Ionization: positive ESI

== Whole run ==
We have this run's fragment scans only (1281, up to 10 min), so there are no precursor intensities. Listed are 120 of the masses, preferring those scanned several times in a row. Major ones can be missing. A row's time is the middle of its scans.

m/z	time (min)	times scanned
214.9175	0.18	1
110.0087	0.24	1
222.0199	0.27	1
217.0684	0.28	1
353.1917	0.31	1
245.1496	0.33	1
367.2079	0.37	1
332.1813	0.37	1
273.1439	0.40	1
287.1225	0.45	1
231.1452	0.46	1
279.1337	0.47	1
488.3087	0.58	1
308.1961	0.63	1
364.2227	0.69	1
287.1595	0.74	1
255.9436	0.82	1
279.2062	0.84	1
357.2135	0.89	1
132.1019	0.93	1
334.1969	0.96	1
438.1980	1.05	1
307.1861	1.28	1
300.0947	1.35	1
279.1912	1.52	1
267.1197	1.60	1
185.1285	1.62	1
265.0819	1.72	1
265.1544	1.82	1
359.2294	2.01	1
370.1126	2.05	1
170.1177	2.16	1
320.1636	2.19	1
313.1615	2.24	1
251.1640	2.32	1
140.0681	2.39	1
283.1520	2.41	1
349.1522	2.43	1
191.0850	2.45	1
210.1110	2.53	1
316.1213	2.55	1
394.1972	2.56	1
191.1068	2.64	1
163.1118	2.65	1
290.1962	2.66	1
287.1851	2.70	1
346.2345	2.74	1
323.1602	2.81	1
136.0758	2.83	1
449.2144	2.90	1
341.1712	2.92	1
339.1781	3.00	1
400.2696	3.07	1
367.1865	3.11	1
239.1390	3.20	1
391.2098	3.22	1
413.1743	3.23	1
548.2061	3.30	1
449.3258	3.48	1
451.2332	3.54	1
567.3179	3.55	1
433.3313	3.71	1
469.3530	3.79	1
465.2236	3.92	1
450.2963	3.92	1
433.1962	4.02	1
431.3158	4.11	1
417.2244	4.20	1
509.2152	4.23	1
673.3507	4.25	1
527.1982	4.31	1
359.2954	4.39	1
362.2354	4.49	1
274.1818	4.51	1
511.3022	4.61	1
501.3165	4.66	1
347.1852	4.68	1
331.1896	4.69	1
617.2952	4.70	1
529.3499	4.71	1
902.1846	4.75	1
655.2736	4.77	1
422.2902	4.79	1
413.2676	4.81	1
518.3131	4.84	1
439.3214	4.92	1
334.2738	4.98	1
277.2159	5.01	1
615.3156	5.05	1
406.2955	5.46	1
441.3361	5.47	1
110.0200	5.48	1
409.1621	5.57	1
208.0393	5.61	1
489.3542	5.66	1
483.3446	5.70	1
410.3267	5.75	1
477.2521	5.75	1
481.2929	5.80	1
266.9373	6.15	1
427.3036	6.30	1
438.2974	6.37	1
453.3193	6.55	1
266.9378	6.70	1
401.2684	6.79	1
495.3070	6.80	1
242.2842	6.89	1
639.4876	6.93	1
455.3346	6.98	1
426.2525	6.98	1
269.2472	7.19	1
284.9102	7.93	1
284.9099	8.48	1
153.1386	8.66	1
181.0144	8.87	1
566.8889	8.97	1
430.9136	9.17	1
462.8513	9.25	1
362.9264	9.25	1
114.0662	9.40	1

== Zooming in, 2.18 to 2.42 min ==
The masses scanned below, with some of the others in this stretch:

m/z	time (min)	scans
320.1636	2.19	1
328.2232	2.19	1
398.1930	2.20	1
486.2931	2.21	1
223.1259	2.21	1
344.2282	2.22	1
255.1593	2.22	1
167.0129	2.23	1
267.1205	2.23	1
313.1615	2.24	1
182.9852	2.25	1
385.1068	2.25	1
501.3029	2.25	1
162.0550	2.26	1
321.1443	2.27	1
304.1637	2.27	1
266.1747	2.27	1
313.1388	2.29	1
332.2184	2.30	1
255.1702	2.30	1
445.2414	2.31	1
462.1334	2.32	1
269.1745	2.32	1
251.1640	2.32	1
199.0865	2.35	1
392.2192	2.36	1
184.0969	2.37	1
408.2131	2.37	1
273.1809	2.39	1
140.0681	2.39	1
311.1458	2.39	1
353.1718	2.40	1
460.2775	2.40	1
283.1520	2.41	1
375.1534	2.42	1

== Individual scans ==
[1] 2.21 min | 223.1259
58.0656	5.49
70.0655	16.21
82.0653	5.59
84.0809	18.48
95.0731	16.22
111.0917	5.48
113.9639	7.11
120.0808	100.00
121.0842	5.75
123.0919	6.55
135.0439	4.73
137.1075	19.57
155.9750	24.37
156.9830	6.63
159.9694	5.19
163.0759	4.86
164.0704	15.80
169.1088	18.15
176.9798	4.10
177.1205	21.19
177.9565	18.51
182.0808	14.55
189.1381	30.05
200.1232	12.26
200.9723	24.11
Precursor loses H2S to 189.1381, CH2O2 to 177.1205. By mass alone: 137.1075 C8H13N2+, 123.0919 C7H11N2+, 120.0808 C8H10N+, 111.0917 C6H11N2+, 84.0809 C5H10N+, 82.0653 C5H8N+, 70.0655 C4H8N+, 58.0656 C3H8N+. Commonly read as 120.0808 (phenylalanine immonium), 84.0809 (lysine or pipecolate immonium), 70.0655 (proline immonium), though other structures fit. Candidate ion formulas, none certain: C12H19N2S+ 0.36. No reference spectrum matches.

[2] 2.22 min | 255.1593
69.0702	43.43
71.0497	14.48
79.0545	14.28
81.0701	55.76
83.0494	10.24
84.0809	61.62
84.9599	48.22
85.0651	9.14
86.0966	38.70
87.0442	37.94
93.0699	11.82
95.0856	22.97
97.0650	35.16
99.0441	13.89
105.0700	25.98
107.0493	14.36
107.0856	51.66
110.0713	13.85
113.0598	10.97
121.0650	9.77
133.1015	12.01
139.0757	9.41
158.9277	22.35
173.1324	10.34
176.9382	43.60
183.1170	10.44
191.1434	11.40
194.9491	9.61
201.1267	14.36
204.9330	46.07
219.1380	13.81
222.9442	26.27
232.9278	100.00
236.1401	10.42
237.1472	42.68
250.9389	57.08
Precursor loses 2 H2O to 219.1380, 3 H2O to 201.1267, CH2O2 + H2O to 191.1434. By mass alone: 139.0757 C8H11O2+, 133.1015 C10H13+, 121.0650 C8H9O+, 113.0598 C6H9O2+, 110.0713 C5H8N3+, 107.0856 C8H11+, 107.0493 C7H7O+, 105.0700 C8H9+, 99.0441 C5H7O2+, 97.0650 C6H9O+, 95.0856 C7H11+, 93.0699 C7H9+, 87.0442 C4H7O2+, 86.0966 C5H12N+, 85.0651 C5H9O+, 84.0809 C5H10N+, 83.0494 C5H7O+, 81.0701 C6H9+, 79.0545 C6H7+, 71.0497 C4H7O+, 69.0702 C5H9+. Commonly read as 86.0966 (leucine or isoleucine immonium), 84.0809 (lysine or pipecolate immonium), though other structures fit. Formula: undetermined. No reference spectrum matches.

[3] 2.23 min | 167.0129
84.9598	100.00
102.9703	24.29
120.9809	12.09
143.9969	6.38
Reads as inorganic or metal-containing ion.

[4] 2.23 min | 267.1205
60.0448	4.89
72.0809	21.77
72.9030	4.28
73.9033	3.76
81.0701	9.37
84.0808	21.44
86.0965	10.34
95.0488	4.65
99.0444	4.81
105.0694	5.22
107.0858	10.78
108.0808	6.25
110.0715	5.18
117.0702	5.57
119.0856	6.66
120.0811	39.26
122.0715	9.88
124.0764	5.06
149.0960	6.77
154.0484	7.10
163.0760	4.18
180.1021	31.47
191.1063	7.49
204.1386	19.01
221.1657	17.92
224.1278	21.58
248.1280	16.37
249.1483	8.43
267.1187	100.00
By mass alone: 124.0764 C7H10NO+, 122.0715 C6H8N3+, 120.0811 C8H10N+, 117.0702 C9H9+, 110.0715 C5H8N3+, 108.0808 C7H10N+, 107.0858 C8H11+, 105.0694 C8H9+, 99.0444 C5H7O2+, 86.0965 C5H12N+, 84.0808 C5H10N+, 81.0701 C6H9+, 72.0809 C4H10N+, 60.0448 C2H6NO+. Commonly read as 120.0811 (phenylalanine immonium), 86.0965 (leucine or isoleucine immonium), 84.0808 (lysine or pipecolate immonium), though other structures fit. Formula: undetermined. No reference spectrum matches.

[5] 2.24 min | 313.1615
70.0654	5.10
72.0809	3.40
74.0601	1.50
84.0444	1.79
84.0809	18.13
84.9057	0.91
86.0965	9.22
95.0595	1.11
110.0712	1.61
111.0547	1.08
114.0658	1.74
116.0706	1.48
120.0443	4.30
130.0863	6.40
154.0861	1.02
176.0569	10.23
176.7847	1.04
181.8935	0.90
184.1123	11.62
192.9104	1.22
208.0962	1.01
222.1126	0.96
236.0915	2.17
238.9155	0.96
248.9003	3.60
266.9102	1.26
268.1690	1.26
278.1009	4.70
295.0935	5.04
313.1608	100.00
By mass alone: 154.0861 C8H12NO2+, 130.0863 C6H12NO2+, 116.0706 C5H10NO2+, 114.0658 C4H8N3O+, 110.0712 C5H8N3+, 86.0965 C5H12N+, 84.0809 C5H10N+, 84.0444 C4H6NO+, 74.0601 C3H8NO+, 72.0809 C4H10N+, 70.0654 C4H8N+. Commonly read as 86.0965 (leucine or isoleucine immonium), 84.0809 (lysine or pipecolate immonium), 70.0654 (proline immonium), though other structures fit. Formula: undetermined. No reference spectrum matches.

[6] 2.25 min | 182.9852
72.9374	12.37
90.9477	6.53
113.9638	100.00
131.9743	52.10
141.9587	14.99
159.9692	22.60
Reads as inorganic or metal-containing ion.

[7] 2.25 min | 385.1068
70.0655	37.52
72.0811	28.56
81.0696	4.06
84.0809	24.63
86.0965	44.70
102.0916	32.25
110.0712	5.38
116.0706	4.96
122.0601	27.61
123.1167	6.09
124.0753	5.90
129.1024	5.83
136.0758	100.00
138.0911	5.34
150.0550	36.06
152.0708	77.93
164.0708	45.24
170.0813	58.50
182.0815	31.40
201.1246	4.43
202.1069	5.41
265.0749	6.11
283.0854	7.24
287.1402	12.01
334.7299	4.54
Candidate ion formulas, none certain: C16H21N2O7S+ 0.73. The first would be C16H20N2O7S as [M+H]+. If C16H21N2O7S+: assigned product ions: 287.1402 C16H19N2O3+, 265.0749 C10H17O6S+, 202.1069 C9H16NO4+, 182.0815 C9H12NO3+, 170.0813 C8H12NO3+, 164.0708 C9H10NO2+, 152.0708 C8H10NO2+, 150.0550 C8H8NO2+, 138.0911 C8H12NO+, 136.0758 C8H10NO+, 129.1024 C6H13N2O+, 124.0753 C7H10NO+, 123.1167 C9H15+, 122.0601 C7H8NO+, 116.0706 C5H10NO2+, 102.0916 C5H12NO+, 86.0965 C5H12N+, 84.0809 C5H10N+, 81.0696 C6H9+, 72.0811 C4H10N+, 70.0655 C4H8N+. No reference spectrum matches.

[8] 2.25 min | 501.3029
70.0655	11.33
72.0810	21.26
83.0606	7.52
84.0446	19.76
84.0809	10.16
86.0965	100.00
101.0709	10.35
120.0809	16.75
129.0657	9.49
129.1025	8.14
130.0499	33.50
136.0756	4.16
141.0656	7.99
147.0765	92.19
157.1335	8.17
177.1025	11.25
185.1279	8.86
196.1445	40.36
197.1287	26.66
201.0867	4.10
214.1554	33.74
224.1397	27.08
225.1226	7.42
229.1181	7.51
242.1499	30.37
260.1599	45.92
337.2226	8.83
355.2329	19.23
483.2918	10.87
C22H41N6O7+; most likely C22H40N6O7 as [M+H]+. No structure assigned.
Ranked candidates for C22H40N6O7 [M+H]+: CC(C)CC(NC(=O)C(N)CCC(N)=O)C(=O)NC(CC(C)C)C(=O)NC(CCC(N)=O)C(=O)O (in silico): 0.11; CCC(C)C(NC(=O)C(N)CCC(N)=O)C(=O)NC(CC(C)C)C(=O)NC(CCC(N)=O)C(=O)O (in silico): 0.04; something else: 0.85
Peak assignments: 70.0655 = C4H8N+; 72.0810 = C4H10N+; 83.0606 = C4H7N2+; 84.0446 = C4H6NO+; 84.0809 = C5H10N+; 86.0965 = C5H12N+; 101.0709 = C4H9N2O+; 120.0809 = C8H10N+; 129.0657 = C5H9N2O2+; 129.1025 = C6H13N2O+; 130.0499 = C5H8NO3+; 136.0756 = C8H10NO+; 141.0656 = C6H9N2O2+; 147.0765 = C5H11N2O3+; 157.1335 = C8H17N2O+; 177.1025 = C10H13N2O+; 185.1279 = C9H17N2O2+; 196.1445 = C10H18N3O+; 197.1287 = C10H17N2O2+; 201.0867 = C8H13N2O4+; 214.1554 = C10H20N3O2+; 224.1397 = C11H18N3O2+; 229.1181 = C10H17N2O4+; 242.1499 = C11H20N3O3+; 260.1599 = C11H22N3O4+; 355.2329 = C17H31N4O4+; 483.2918 = C22H39N6O6+

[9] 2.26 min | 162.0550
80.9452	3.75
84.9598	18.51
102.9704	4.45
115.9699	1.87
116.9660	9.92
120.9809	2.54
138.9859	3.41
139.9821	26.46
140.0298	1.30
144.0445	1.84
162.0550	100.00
Reads as magnesium adduct ion (MgC3H12N3OS+).

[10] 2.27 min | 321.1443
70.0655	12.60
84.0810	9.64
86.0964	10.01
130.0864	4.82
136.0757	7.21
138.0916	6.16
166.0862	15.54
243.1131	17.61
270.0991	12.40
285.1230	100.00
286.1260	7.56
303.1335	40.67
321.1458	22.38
[M+H]+ of C16H20N2O5; a weak lead is Cc1ncc(CO)c(Cc2nc(C)c(O)c(CO)c2CO)c1O or something close to it.
Ranked candidates for C16H20N2O5 [M+H]+: Cc1ncc(CO)c(Cc2nc(C)c(O)c(CO)c2CO)c1O: 0.33; CC1=C(O)C(=CO)C(CO)=CN1Cc1cnc(C)c(O)c1CO: 0.13; Cc1ncc(CO)c(CO)c1Oc1c(C)ncc(CO)c1CO: 0.08; Cc1ncc(Cc2nc(C)c(O)c(CO)c2CO)c(CO)c1O: 0.04; Cc1ncc(COCc2c(CO)cnc(C)c2O)c(CO)c1O: 0.03; something else: 0.39
Peak assignments: 70.0655 = C4H8N+; 84.0810 = C5H10N+; 86.0964 = C5H12N+; 130.0864 = C6H12NO2+; 136.0757 = C8H10NO+; 138.0916 = C8H12NO+; 166.0862 = C9H12NO2+; 243.1131 = C14H15N2O2+; 270.0991 = C15H14N2O3+•; 285.1230 = C16H17N2O3+; 303.1335 = C16H19N2O4+; 321.1458 = C16H21N2O5+ (precursor)

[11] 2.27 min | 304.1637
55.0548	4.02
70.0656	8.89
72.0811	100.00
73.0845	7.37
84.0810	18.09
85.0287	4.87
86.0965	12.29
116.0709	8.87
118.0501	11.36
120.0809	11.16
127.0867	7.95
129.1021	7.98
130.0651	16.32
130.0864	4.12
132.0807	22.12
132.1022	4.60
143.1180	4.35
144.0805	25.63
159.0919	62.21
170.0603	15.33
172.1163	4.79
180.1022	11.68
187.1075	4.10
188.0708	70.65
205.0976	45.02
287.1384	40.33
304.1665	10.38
Likely Val-trp, CC(C)C(N)C(=O)NC(Cc1c[nH]c2ccccc12)C(=O)O or a close isomer (C16H21N3O3, [M+H]+). Likely class: Carboxylic acids and derivatives.
Peak assignments: 55.0548 = C4H7+; 70.0656 = C4H8N+; 72.0811 = C4H10N+; 84.0810 = C5H10N+; 85.0287 = C4H5O2+; 86.0965 = C5H12N+; 116.0709 = C5H10NO2+; 118.0501 = C4H8NO3+; 120.0809 = C8H10N+; 127.0867 = C6H11N2O+; 129.1021 = C6H13N2O+; 130.0651 = C9H8N+; 130.0864 = C6H12NO2+; 132.0807 = C9H10N+; 132.1022 = C6H14NO2+; 143.1180 = C7H15N2O+; 144.0805 = C10H10N+; 159.0919 = C10H11N2+; 170.0603 = C11H8NO+; 180.1022 = C10H14NO2+; 187.1075 = C8H15N2O3+; 188.0708 = C11H10NO2+; 205.0976 = C11H13N2O2+; 287.1384 = C16H19N2O3+; 304.1665 = C16H22N3O3+ (precursor)

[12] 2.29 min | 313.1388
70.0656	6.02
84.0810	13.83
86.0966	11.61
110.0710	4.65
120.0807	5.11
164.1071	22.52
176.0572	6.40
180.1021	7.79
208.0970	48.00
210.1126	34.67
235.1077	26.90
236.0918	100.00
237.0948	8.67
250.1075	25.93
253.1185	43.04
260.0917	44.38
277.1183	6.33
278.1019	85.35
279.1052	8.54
The ion is C14H21N2O6+. Likely class: Carboxylic acids and derivatives.
Peak assignments: 70.0656 = C4H8N+; 84.0810 = C5H10N+; 86.0966 = C5H12N+; 120.0807 = C8H10N+; 164.1071 = C10H14NO+; 180.1021 = C10H14NO2+; 208.0970 = C11H14NO3+; 210.1126 = C11H16NO3+; 235.1077 = C12H15N2O3+; 236.0918 = C12H14NO4+; 250.1075 = C13H16NO4+; 253.1185 = C12H17N2O4+; 260.0917 = C14H14NO4+; 277.1183 = C14H17N2O4+; 278.1019 = C14H16NO5+

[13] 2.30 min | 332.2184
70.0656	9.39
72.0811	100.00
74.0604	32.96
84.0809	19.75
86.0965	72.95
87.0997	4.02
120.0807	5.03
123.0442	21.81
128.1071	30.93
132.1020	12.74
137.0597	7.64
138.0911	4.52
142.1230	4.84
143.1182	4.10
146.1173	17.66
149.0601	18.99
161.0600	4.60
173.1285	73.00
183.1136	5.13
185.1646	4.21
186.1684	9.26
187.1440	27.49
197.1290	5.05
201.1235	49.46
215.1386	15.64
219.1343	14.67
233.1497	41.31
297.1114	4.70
C15H30N3O5+; most likely C15H29N3O5 as [M+H]+. No structure assigned.
Ranked candidates for C15H29N3O5 [M+H]+: Leu-Thr-Val, CC(C)CC(N)C(=O)NC(C(=O)NC(C(=O)O)C(C)C)C(C)O: 0.07; Val-Thr-Leu, CC(C)CC(NC(=O)C(NC(=O)C(N)C(C)C)C(C)O)C(=O)O: 0.07; something else: 0.86
Peak assignments: 70.0656 = C4H8N+; 72.0811 = C4H10N+; 74.0604 = C3H8NO+; 84.0809 = C5H10N+; 86.0965 = C5H12N+; 120.0807 = C8H10N+; 123.0442 = C7H7O2+; 128.1071 = C7H14NO+; 132.1020 = C6H14NO2+; 137.0597 = C8H9O2+; 138.0911 = C8H12NO+; 142.1230 = C8H16NO+; 143.1182 = C7H15N2O+; 146.1173 = C7H16NO2+; 149.0601 = C9H9O2+; 161.0600 = C10H9O2+; 173.1285 = C8H17N2O2+; 183.1136 = C9H15N2O2+; 185.1646 = C10H21N2O+; 187.1440 = C9H19N2O2+; 197.1290 = C10H17N2O2+; 201.1235 = C9H17N2O3+; 215.1386 = C10H19N2O3+; 219.1343 = C9H19N2O4+; 233.1497 = C10H21N2O4+

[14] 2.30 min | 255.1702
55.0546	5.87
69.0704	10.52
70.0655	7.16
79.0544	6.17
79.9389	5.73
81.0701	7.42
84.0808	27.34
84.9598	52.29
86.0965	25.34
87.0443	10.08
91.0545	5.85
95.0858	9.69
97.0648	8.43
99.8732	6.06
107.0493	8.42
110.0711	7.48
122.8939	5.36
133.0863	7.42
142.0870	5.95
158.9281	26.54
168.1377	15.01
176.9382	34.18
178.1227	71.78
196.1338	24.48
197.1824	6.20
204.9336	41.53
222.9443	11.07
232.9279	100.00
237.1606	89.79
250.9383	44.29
Tentative composition C13H23N2O3+. Some main peaks are unassigned, so the spectrum may be mixed.

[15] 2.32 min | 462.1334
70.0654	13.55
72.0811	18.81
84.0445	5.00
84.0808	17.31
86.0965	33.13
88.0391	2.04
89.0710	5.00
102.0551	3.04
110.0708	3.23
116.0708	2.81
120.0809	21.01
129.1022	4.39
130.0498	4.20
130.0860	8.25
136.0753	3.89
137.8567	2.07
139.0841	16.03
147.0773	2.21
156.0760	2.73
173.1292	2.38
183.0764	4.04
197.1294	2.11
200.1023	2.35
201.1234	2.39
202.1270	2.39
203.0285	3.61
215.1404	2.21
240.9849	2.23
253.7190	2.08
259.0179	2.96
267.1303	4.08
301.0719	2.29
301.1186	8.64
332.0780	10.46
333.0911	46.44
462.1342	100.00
Precursor loses C5H7NO3 to 333.0911. By mass alone: 130.0860 C6H12NO2+, 130.0498 C5H8NO3+, 129.1022 C6H13N2O+, 120.0809 C8H10N+, 116.0708 C5H10NO2+, 110.0708 C5H8N3+, 102.0551 C4H8NO2+, 89.0710 C3H9N2O+, 86.0965 C5H12N+, 84.0808 C5H10N+, 84.0445 C4H6NO+, 72.0811 C4H10N+, 70.0654 C4H8N+. Commonly read as 120.0809 (phenylalanine immonium), 86.0965 (leucine or isoleucine immonium), 84.0808 (lysine or pipecolate immonium), though other structures fit. Formula: undetermined. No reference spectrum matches.

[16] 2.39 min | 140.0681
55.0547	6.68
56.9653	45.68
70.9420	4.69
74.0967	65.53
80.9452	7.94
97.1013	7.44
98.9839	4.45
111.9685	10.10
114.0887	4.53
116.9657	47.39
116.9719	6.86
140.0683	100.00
Tentative composition C5H11NNaO2+. The call may need more than this one scan. Some main peaks are unassigned, so the spectrum may be mixed.

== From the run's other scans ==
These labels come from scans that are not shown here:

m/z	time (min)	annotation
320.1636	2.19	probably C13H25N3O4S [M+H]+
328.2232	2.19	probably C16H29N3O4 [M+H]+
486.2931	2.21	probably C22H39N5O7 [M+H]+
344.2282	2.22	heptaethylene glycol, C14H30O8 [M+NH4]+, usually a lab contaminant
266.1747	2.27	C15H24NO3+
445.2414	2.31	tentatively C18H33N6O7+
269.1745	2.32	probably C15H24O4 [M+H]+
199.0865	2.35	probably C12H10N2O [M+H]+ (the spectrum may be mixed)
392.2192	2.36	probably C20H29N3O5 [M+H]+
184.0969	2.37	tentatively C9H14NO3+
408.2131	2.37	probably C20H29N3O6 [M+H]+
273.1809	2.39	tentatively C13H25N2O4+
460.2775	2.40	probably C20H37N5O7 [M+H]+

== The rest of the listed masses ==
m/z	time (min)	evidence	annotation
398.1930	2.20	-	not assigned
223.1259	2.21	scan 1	not assigned
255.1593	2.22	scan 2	not assigned
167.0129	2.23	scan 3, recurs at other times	probably an inorganic or metal-containing ion (perhaps background, or a peak's tail)
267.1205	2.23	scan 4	not assigned
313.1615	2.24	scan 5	not assigned
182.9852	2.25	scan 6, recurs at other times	probably an inorganic or metal-containing ion (perhaps background, or a peak's tail)
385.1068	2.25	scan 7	not assigned
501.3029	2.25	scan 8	probably C22H40N6O7 [M+H]+
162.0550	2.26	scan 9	probably a magnesium adduct ion
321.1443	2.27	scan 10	tentatively Cc1ncc(CO)c(Cc2nc(C)c(O)c(CO)c2CO)c1O or an isomer, C16H20N2O5 [M+H]+
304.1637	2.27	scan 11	likely Val-trp or an isomer, C16H21N3O3 [M+H]+
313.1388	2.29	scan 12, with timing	C14H21N2O6+, though it may just be [M+2Na-H]+ of the molecule that gives 269.1745 (C15H24O4)
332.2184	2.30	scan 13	probably C15H29N3O5 [M+H]+
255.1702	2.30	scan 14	tentatively C13H23N2O3+ (the spectrum may be mixed)
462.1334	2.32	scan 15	not assigned
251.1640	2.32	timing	probably [M+H-H2O]+ of the molecule that gives 269.1745 (C15H24O4)
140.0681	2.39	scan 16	tentatively C5H11NNaO2+ (the spectrum may be mixed)
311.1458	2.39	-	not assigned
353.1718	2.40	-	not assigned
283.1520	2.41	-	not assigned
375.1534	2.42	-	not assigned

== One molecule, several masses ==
- At 2.32 min, 2 masses probably come from one molecule, C15H24O4: 269.1745 [M+H]+ and 251.1640 [M+H-H2O]+.